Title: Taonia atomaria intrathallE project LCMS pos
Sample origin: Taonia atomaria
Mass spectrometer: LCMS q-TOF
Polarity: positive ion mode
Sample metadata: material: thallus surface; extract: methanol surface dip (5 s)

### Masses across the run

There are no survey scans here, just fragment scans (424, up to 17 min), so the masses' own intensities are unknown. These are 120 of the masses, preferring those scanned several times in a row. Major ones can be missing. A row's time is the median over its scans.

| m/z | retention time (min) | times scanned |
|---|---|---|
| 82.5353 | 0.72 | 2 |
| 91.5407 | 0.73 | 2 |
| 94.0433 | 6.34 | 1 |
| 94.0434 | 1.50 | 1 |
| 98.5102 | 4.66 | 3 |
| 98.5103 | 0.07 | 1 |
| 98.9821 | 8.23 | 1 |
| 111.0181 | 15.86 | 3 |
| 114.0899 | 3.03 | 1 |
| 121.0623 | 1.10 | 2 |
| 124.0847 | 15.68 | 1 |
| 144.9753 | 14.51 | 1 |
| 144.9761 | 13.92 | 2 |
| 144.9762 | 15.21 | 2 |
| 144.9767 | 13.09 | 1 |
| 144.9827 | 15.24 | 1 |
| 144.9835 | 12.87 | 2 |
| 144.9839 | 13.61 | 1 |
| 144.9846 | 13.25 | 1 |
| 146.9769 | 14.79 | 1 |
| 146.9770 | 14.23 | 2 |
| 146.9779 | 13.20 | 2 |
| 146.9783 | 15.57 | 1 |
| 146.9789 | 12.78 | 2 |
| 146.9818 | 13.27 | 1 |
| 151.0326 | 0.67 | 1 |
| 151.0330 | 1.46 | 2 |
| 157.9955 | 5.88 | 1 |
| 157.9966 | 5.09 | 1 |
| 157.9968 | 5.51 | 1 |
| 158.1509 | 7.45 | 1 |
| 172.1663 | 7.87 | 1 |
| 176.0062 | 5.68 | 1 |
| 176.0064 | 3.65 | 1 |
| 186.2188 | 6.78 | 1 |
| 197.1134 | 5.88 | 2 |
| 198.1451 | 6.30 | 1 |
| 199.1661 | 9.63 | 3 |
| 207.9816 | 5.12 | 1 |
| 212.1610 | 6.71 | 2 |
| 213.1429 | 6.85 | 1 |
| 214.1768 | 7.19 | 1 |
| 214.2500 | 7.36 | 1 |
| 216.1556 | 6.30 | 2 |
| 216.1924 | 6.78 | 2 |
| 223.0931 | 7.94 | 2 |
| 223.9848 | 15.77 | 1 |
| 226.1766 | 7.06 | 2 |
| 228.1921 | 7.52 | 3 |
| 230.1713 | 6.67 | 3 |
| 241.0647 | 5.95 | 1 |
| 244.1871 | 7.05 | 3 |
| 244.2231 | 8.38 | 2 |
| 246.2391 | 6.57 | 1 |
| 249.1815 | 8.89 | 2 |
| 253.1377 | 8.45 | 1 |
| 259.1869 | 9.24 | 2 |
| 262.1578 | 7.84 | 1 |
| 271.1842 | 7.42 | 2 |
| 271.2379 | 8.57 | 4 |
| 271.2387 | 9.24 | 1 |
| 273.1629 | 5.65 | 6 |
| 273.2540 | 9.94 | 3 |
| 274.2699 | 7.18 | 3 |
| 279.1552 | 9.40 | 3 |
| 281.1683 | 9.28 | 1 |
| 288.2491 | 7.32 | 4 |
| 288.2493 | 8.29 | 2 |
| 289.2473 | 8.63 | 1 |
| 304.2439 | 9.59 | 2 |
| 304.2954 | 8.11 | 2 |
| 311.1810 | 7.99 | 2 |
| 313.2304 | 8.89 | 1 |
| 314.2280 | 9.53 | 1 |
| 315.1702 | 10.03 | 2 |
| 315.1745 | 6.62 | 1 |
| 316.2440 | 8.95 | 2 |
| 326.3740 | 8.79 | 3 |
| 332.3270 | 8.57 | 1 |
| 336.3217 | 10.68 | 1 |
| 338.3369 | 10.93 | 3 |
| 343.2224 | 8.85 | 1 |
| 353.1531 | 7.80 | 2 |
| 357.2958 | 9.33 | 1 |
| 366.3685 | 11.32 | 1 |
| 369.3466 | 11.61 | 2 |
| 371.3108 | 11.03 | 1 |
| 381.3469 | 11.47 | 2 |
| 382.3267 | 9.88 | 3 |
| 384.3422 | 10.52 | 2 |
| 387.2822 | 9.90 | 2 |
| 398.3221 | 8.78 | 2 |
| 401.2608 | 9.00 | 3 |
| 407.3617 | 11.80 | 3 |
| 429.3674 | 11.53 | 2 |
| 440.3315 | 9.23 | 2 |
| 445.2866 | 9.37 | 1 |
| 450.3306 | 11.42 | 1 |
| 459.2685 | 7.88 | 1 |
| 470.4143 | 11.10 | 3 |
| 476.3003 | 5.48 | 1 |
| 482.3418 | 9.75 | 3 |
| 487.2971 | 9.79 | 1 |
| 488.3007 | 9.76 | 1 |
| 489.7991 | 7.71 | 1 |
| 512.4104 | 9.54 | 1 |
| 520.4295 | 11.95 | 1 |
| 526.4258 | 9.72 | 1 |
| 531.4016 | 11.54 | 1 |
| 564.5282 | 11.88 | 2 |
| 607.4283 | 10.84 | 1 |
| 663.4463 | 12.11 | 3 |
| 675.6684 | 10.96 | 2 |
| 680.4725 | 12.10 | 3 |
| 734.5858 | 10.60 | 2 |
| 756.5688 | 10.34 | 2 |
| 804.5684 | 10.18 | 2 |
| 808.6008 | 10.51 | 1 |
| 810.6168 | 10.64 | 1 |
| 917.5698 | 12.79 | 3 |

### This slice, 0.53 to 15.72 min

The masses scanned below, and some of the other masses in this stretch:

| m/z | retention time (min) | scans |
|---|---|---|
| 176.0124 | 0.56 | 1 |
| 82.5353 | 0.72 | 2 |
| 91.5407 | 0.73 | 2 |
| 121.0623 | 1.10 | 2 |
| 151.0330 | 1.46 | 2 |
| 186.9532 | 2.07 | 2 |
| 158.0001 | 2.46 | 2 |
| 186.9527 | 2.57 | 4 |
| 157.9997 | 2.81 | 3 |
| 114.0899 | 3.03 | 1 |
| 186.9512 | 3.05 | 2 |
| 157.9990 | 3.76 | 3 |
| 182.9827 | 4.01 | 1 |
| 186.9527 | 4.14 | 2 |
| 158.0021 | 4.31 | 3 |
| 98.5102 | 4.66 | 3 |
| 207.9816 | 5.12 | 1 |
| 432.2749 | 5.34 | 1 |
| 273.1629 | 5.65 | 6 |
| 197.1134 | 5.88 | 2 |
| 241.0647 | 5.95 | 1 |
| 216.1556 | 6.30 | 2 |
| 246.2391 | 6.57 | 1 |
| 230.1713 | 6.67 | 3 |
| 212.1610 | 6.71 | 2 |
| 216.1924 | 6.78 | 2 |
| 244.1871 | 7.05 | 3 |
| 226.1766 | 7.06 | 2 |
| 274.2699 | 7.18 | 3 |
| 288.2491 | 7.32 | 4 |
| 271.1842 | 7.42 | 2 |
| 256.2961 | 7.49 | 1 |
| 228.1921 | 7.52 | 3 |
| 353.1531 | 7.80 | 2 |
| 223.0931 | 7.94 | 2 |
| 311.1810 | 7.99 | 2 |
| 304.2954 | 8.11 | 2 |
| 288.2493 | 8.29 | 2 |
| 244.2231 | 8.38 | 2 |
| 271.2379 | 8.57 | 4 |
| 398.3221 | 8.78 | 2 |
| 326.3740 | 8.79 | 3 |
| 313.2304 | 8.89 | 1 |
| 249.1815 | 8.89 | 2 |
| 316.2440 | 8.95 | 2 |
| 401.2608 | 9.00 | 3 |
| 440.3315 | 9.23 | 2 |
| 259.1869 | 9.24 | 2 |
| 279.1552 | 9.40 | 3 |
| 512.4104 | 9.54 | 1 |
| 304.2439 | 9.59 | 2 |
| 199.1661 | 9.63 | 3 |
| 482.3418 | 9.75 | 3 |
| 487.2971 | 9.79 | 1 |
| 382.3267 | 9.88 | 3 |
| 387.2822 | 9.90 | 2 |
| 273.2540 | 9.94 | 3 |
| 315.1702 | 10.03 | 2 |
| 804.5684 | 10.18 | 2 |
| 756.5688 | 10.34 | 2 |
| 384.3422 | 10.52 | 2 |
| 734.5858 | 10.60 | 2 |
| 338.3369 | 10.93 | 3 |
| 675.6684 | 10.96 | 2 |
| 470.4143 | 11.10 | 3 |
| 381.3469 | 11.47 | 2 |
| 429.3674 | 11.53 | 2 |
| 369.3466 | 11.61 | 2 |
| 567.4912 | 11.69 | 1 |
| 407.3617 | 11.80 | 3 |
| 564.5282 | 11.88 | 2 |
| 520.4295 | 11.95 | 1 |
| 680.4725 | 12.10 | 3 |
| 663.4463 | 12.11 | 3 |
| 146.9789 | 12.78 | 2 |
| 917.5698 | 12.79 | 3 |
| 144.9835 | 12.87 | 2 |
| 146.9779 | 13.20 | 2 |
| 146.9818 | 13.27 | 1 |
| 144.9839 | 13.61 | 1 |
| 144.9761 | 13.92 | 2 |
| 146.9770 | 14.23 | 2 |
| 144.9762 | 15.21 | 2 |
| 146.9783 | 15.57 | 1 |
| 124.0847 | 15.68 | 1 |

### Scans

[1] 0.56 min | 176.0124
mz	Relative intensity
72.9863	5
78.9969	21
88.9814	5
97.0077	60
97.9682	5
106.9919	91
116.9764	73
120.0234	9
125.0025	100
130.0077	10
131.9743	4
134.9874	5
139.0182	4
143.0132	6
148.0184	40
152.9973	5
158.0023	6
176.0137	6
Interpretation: Reads as calcium adduct ion (CaC8H8O2+). (p = 0.65)

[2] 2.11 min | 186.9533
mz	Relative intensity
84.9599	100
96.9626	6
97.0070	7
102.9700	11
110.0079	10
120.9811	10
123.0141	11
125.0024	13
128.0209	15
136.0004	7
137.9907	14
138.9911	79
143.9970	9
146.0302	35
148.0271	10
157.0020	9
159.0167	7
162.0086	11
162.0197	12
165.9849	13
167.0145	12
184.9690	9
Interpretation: Reads as calcium adduct ion (CaC8H3OS+). This scan alone may not settle the call. (p = 0.59)

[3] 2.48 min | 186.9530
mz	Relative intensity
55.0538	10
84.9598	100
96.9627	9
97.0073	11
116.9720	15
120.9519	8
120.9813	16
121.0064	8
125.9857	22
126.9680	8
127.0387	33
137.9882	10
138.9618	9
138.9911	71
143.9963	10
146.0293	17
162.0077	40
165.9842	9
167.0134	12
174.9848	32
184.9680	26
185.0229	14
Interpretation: Reads as calcium adduct ion (CaC8H3OS+). (p = 0.72)

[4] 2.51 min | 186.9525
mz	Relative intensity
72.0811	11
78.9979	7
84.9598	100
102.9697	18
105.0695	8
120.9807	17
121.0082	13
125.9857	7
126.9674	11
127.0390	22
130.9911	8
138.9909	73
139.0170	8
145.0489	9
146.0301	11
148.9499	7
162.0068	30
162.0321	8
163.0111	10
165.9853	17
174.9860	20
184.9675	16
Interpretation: Reads as calcium adduct ion (CaC8H3OS+). This scan alone may not settle the call. (p = 0.71)

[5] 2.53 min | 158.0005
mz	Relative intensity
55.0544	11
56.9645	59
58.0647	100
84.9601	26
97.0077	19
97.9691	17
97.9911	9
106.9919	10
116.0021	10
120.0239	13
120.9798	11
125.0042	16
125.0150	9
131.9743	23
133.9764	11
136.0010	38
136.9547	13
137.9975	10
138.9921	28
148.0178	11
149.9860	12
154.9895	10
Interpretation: Reads as calcium adduct ion (CaC4H5N3Na+). (p = 0.57)

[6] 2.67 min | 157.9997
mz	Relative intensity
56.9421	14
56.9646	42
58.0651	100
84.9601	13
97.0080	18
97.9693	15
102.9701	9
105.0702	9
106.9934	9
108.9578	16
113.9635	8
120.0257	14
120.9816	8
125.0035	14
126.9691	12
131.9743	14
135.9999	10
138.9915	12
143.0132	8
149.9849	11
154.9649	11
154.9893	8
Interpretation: Reads as calcium adduct ion (CaC4H5N3Na+). (p = 0.57)

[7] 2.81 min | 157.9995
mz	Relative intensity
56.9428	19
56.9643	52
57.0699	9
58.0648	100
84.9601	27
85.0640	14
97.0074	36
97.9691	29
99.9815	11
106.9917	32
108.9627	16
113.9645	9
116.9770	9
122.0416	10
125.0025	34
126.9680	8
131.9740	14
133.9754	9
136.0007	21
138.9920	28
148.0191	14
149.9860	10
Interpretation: Reads as calcium adduct ion (CaC4H5N3Na+). (p = 0.57)

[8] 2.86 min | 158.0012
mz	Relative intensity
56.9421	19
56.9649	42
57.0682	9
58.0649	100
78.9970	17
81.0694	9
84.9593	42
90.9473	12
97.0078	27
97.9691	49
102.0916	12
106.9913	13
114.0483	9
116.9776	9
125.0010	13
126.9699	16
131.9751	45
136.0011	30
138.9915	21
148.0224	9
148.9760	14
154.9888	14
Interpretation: Reads as calcium adduct ion (CaC6H7ONa+). (p = 0.58)

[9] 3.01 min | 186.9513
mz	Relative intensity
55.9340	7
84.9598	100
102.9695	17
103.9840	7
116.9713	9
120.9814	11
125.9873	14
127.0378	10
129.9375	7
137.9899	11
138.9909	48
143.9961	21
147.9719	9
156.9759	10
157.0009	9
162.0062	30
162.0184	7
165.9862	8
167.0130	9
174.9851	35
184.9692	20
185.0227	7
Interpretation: Reads as calcium adduct ion (CaC8H3OS+). This scan alone may not settle the call. (p = 0.68)

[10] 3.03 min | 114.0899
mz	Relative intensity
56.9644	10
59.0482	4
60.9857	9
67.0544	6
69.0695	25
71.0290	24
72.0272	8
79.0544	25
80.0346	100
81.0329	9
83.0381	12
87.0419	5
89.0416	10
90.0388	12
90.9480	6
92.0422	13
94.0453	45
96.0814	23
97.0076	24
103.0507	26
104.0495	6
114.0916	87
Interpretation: Ion formula C6H12NO+; adduct and structure open. Some main peaks are unassigned, so the spectrum may be mixed.

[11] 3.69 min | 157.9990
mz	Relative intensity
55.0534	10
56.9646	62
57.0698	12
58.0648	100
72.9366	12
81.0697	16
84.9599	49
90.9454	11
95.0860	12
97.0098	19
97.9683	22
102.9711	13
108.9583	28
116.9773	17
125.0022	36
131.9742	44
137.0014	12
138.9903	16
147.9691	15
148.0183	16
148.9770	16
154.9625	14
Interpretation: Reads as calcium adduct ion (CaC4H5N3Na+). (p = 0.57)

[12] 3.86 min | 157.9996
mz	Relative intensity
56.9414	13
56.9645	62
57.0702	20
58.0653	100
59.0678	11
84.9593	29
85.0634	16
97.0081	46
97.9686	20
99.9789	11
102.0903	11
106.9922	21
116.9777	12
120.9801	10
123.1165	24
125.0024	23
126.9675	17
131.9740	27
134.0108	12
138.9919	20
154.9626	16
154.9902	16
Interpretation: Reads as calcium adduct ion (CaC4H5N3Na+). (p = 0.57)

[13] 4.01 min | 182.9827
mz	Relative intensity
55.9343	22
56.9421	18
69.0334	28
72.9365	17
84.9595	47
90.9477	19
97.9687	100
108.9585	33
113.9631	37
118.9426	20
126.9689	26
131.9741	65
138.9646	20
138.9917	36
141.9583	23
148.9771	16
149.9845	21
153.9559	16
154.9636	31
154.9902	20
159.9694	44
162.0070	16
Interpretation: Reads as inorganic or metal-containing ion. (p = 0.65)

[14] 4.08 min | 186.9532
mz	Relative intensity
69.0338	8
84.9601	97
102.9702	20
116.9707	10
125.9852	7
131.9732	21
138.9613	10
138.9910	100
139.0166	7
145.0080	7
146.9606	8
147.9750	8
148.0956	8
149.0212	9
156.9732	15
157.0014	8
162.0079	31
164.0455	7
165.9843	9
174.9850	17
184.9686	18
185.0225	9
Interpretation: Reads as calcium adduct ion (CaC8H3OS+). (p = 0.72)

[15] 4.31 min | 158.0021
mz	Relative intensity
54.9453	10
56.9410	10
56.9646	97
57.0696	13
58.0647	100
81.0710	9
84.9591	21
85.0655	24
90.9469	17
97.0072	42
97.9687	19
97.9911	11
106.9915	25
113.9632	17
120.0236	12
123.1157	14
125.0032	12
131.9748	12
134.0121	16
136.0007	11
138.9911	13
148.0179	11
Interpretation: Reads as calcium adduct ion (CaC6H7ONa+). (p = 0.58)

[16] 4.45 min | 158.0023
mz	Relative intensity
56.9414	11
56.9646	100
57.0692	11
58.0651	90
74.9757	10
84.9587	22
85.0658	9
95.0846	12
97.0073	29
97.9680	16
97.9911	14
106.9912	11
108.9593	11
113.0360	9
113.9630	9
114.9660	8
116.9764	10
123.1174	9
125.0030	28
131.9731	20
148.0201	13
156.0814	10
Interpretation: Reads as calcium adduct ion (CaC6H7ONa+). (p = 0.58)

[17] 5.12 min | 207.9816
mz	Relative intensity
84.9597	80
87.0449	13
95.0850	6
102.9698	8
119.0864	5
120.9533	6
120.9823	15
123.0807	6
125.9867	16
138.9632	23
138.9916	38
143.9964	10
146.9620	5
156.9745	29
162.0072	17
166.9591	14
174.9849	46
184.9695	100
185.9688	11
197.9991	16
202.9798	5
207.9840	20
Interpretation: Reads as inorganic or metal-containing ion. (p = 0.80)

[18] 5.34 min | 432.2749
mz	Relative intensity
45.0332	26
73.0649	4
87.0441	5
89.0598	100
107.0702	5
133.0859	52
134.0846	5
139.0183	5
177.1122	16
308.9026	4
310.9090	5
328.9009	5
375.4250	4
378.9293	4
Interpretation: [M+NH4]+ of C18H38O10, probably Nonaethylene glycol, OCCOCCOCCOCCOCCOCCOCCOCCOCCO. (p = 0.77). Likely class: Organooxygen compounds.
Possible structures for C18H38O10 [M+NH4]+ (probability): Nonaethylene glycol, OCCOCCOCCOCCOCCOCCOCCOCCOCCO (77%); something else (23%)
Peak formulas, by exact mass: 45.0332 C2H5O+; 73.0649 C4H9O+; 87.0441 C4H7O2+; 89.0598 C4H9O2+ (piece *CCOCCO); 107.0702 C4H11O3+ (piece *OCCOCCO); 133.0859 C6H13O3+ (piece *CCOCCOCCO); 177.1122 C8H17O4+ (piece *CCOCCOCCOCCO)

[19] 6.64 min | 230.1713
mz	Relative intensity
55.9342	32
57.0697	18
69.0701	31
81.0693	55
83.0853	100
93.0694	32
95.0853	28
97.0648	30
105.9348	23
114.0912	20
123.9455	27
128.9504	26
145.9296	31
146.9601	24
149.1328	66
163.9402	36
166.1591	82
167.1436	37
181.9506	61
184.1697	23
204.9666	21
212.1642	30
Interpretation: Ion formula probably C12H24NO3+. (p = 0.86).
Peak formulas, by exact mass: 57.0697 C4H9+; 69.0701 C5H9+; 81.0693 C6H9+; 83.0853 C6H11+; 93.0694 C7H9+; 95.0853 C7H11+; 97.0648 C6H9O+; 114.0912 C6H12NO+; 149.1328 C11H17+; 166.1591 C11H20N+ (CH2O2 + H2O lost); 167.1436 C11H19O+ (CH5NO2 lost); 184.1697 C11H22NO+ (CH2O2 lost); 212.1642 C12H22NO2+ (H2O lost)

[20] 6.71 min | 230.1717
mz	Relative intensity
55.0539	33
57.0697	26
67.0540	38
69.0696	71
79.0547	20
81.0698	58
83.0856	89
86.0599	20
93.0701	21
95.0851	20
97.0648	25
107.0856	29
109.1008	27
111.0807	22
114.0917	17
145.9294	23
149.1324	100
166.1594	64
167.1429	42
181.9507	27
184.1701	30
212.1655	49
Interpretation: Ion formula probably C12H24NO3+. (p = 0.86).
Peak formulas, by exact mass: 55.0539 C4H7+; 57.0697 C4H9+; 67.0540 C5H7+; 69.0696 C5H9+; 79.0547 C6H7+; 81.0698 C6H9+; 83.0856 C6H11+; 86.0599 C4H8NO+; 93.0701 C7H9+; 95.0851 C7H11+; 97.0648 C6H9O+; 107.0856 C8H11+; 109.1008 C8H13+; 111.0807 C7H11O+; 114.0917 C6H12NO+; 149.1324 C11H17+; 166.1594 C11H20N+ (CH2O2 + H2O lost); 167.1429 C11H19O+ (CH5NO2 lost); 184.1701 C11H22NO+ (CH2O2 lost); 212.1655 C12H22NO2+ (H2O lost)

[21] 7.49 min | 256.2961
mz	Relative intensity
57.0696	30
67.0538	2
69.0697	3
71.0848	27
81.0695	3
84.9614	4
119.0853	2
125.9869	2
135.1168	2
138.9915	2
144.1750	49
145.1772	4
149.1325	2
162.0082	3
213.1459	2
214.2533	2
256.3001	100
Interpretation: Ion formula probably C17H38N+. (p = 0.80).
Peak formulas, by exact mass: 57.0696 C4H9+; 69.0697 C5H9+; 71.0848 C5H11+; 144.1750 C9H22N+; 214.2533 C14H32N+ (C3H6 lost); 256.3001 C17H38N+ precursor

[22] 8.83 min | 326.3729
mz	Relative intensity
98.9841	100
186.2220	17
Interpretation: Ion formula probably C22H48N+. This scan alone may not settle the call.

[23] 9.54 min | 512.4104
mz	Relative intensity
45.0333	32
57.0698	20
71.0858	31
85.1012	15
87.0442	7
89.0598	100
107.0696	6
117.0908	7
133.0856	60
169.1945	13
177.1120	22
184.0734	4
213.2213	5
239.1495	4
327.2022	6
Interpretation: [M+NH4]+ of C26H54O8; a weak lead is Dodecylheptaglycol, CCCCCCCCCCCCOCCOCCOCCOCCOCCOCCOCCO or something close to it. (p = 0.51). Likely class: Organooxygen compounds.
Peak formulas, by exact mass: 45.0333 C2H5O+; 57.0698 C4H9+; 71.0858 C5H11+; 85.1012 C6H13+; 87.0442 C4H7O2+; 89.0598 C4H9O2+; 107.0696 C4H11O3+; 117.0908 C6H13O2+; 133.0856 C6H13O3+; 169.1945 C12H25+; 177.1120 C8H17O4+; 213.2213 C14H29O+; 239.1495 C10H23O6+; 327.2022 C14H31O8+

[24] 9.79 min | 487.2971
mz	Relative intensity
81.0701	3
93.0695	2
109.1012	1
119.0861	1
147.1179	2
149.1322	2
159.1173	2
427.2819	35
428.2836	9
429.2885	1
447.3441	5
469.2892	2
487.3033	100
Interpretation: Likely formula C27H44O6 ([M+Na]+, ion C27H44NaO6+). (p = 0.89). Likely class: Prenol lipids. Another ion of the same compound would help confirm this.
Peak formulas, by exact mass: 81.0701 C6H9+; 93.0695 C7H9+; 109.1012 C8H13+; 119.0861 C9H11+; 149.1322 C11H17+; 159.1173 C12H15+; 427.2819 C25H40NaO4+ (C2H4O2 lost); 487.3033 C27H44NaO6+ precursor

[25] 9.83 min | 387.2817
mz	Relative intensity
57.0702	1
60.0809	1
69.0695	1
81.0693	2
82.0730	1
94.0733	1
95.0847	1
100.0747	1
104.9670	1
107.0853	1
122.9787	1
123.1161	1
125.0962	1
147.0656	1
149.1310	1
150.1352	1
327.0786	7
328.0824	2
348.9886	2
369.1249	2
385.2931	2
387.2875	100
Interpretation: Ion formula C23H40NaO3+; adduct and structure open. Another ion of the same compound would help confirm this.

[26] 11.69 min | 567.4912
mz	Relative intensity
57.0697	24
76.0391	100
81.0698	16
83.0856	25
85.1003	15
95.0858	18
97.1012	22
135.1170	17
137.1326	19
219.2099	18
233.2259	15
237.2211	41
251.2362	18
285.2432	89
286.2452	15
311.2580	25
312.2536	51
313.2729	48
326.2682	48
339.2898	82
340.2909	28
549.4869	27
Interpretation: Ion formula probably C35H67O5+. (p = 0.85). Likely class: Glycerolipids. This scan alone may not settle the call.
Peak formulas, by exact mass: 57.0697 C4H9+; 81.0698 C6H9+; 83.0856 C6H11+; 85.1003 C6H13+; 95.0858 C7H11+; 97.1012 C7H13+; 135.1170 C10H15+; 137.1326 C10H17+; 219.2099 C16H27+; 233.2259 C17H29+; 237.2211 C16H29O+; 251.2362 C17H31O+; 285.2432 C17H33O3+; 311.2580 C19H35O3+; 313.2729 C19H37O3+; 339.2898 C21H39O3+; 549.4869 C35H65O4+ (H2O lost)

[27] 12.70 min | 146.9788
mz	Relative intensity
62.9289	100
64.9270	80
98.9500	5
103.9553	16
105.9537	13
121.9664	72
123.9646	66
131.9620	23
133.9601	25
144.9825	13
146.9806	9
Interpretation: Reads as inorganic or metal-containing ion. (p = 0.80)

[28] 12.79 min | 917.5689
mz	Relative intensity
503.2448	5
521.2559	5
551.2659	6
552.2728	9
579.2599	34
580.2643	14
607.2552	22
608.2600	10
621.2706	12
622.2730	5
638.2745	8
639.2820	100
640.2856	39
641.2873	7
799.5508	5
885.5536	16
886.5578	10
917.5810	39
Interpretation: Ion formula probably C56H77N4O7+. (p = 0.51).
Possible structures for C56H76N4O7 [M+H]+ (probability): C=Cc1c(C)c2cc3nc(c4c5nc(cc6[nH]c(cc1[nH]2)c(C)c6CC)C(C)=C5C(=O)OC4(OC)C(=O)OC)C(CCC(=O)OCC=C(C)CCCC(C)CCCC(C)CCCC(C)C)C3C (16%); C=Cc1c2[nH]c(c1C)C=C1N=C(C(=C(O)C(=O)OC)C3=NC(=CC4=NC(=C2)C(C)=C4CC)C(C)=C3C(=O)OC)C(CCC(=O)OCC=C(C)CCCC(C)CCCC(C)CCCC(C)C)C1C (5%); something else (79%)
Peak formulas, by exact mass: 503.2448 C32H31N4O2+; 551.2659 C33H35N4O4+; 579.2599 C34H35N4O5+; 607.2552 C35H35N4O6+; 621.2706 C36H37N4O6+; 639.2820 C36H39N4O7+; 885.5536 C55H73N4O6+ (CH4O lost); 917.5810 C56H77N4O7+ precursor

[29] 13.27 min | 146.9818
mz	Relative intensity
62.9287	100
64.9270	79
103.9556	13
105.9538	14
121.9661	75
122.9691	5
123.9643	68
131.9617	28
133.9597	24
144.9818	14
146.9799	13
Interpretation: Reads as inorganic or metal-containing ion. (p = 0.80)

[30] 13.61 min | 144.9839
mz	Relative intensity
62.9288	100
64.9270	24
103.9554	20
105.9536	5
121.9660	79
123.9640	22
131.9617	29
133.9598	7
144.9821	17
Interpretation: Reads as inorganic or metal-containing ion. (p = 0.80)

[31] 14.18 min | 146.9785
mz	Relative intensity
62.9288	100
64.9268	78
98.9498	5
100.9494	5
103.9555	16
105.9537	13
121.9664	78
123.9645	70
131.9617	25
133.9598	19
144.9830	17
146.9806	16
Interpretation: Reads as inorganic or metal-containing ion. (p = 0.80)

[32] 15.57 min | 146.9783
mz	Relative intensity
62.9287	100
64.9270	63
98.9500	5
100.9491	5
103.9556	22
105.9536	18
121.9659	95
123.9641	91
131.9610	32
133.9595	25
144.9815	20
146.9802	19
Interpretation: Reads as inorganic or metal-containing ion. (p = 0.80)

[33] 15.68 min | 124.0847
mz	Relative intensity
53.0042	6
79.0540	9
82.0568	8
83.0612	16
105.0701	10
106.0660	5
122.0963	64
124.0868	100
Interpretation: Ion formula probably C6H10N3+.

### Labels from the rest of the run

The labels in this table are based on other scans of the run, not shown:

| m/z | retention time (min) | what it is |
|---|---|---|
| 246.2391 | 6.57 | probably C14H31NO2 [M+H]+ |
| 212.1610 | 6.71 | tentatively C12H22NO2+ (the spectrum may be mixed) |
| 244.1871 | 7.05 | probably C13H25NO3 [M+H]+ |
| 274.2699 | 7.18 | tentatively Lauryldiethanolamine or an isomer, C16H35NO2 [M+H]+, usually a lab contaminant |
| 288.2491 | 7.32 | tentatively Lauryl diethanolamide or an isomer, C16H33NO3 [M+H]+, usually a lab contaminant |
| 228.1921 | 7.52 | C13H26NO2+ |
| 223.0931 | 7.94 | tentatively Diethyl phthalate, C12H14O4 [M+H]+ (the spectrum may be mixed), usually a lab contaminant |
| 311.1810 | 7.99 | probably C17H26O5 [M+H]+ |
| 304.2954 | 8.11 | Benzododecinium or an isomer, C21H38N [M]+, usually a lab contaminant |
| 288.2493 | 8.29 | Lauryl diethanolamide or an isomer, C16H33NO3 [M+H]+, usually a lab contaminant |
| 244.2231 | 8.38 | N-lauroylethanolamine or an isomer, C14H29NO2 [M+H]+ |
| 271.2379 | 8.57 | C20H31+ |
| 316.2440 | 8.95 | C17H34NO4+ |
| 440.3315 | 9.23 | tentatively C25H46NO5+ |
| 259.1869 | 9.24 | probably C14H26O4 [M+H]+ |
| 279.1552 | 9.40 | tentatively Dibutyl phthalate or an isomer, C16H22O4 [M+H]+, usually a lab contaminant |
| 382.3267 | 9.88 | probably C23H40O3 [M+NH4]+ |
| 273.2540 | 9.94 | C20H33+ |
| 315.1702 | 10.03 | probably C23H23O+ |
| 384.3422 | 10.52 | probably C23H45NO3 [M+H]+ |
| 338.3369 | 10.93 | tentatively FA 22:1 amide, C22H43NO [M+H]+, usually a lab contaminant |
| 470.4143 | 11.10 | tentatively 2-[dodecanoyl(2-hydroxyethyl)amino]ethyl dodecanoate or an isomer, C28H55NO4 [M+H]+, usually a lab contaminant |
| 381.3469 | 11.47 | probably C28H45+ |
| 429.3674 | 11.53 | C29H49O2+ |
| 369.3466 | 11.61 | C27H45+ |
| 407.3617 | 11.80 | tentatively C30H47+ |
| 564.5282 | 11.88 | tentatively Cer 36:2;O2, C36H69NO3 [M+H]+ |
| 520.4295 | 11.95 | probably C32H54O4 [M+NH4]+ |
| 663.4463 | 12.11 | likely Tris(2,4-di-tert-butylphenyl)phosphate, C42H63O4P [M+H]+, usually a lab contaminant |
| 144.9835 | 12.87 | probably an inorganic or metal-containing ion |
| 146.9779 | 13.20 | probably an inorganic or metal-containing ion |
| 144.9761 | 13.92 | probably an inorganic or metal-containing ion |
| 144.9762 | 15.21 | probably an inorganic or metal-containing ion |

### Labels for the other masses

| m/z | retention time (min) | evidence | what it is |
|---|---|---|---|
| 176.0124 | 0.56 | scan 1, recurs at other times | probably a calcium adduct ion (perhaps background, or a peak's tail) |
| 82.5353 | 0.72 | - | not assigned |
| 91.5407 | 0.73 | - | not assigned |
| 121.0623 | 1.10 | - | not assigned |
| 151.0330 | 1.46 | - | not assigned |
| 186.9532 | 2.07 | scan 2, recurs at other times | probably a calcium adduct ion (perhaps background, or a peak's tail) |
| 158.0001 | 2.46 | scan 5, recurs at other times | probably a calcium adduct ion (perhaps background, or a peak's tail) |
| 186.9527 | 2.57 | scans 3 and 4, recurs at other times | probably a calcium adduct ion (perhaps background, or a peak's tail) |
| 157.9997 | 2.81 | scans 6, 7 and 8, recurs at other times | probably a calcium adduct ion (perhaps background, or a peak's tail) |
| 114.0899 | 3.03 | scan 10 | probably C6H12NO+ (the spectrum may be mixed) |
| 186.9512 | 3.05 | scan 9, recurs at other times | probably a calcium adduct ion (perhaps background, or a peak's tail) |
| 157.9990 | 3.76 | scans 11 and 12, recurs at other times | probably a calcium adduct ion (perhaps background, or a peak's tail) |
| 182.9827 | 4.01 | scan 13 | probably an inorganic or metal-containing ion |
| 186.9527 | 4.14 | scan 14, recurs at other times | probably a calcium adduct ion (perhaps background, or a peak's tail) |
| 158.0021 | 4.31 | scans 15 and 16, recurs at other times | probably a calcium adduct ion (perhaps background, or a peak's tail) |
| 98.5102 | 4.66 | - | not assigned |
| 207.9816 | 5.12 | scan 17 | probably an inorganic or metal-containing ion |
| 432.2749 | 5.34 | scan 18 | likely Nonaethylene glycol, C18H38O10 [M+NH4]+, usually a lab contaminant |
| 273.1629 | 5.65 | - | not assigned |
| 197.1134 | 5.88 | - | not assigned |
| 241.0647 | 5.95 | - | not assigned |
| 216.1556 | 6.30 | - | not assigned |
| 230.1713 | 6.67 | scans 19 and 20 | tentatively C12H24NO3+ |
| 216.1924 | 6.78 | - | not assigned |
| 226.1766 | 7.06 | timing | probably [M+H-H2O]+ of the molecule that gives 244.1871 (C13H25NO3) |
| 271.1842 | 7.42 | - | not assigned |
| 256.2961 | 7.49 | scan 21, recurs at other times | tentatively C17H38N+ (perhaps background, or a peak's tail) |
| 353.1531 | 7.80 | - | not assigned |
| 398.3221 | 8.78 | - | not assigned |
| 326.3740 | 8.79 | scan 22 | tentatively C22H48N+ |
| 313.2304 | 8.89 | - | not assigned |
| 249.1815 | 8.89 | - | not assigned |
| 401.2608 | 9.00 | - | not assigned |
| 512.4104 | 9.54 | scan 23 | tentatively Dodecylheptaglycol or an isomer, C26H54O8 [M+NH4]+, usually a lab contaminant |
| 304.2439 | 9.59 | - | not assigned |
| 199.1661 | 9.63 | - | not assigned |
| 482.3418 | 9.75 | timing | probably [M+NH4]+ of the molecule that gives 487.2971 (C27H44O6) |
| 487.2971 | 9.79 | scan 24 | probably C27H44O6 [M+Na]+ |
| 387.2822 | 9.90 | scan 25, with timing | probably [M+Na]+ of the molecule that gives 382.3267 (C23H40O3) |
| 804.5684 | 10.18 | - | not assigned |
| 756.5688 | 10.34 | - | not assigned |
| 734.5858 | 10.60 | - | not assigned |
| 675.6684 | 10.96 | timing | probably [2M+H]+ of the molecule that gives 338.3369 (tentatively FA 22:1 amide), usually a lab contaminant |
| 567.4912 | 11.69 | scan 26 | tentatively C35H67O5+ |
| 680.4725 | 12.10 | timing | probably [M+NH4]+ of the molecule that gives 663.4463 (likely Tris(2,4-di-tert-butylphenyl)phosphate), usually a lab contaminant |
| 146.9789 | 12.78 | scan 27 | probably an inorganic or metal-containing ion |
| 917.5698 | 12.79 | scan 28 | tentatively C56H77N4O7+ |
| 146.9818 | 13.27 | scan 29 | probably an inorganic or metal-containing ion |
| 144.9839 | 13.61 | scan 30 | probably an inorganic or metal-containing ion |
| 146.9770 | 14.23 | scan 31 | probably an inorganic or metal-containing ion |
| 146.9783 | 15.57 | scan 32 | probably an inorganic or metal-containing ion |
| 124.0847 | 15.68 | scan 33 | tentatively C6H10N3+ |

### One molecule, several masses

- At 7.05 min, 2 masses probably come from one molecule, C13H25NO3: 244.1871 [M+H]+ and 226.1766 [M+H-H2O]+.
- At 9.79 min, 2 masses probably come from one molecule, C27H44O6: 487.2971 [M+Na]+ and 482.3418 [M+NH4]+.
- At 9.88 min, 2 masses probably come from one molecule, C23H40O3: 382.3267 [M+NH4]+ and 387.2822 [M+Na]+.
- At 10.93 min, 2 masses probably come from one molecule, tentatively FA 22:1 amide (C22H43NO), usually a lab contaminant: 338.3369 [M+H]+ and 675.6684 [2M+H]+.
- At 12.11 min, 2 masses probably come from one molecule, likely Tris(2,4-di-tert-butylphenyl)phosphate (C42H63O4P), usually a lab contaminant: 663.4463 [M+H]+ and 680.4725 [M+NH4]+.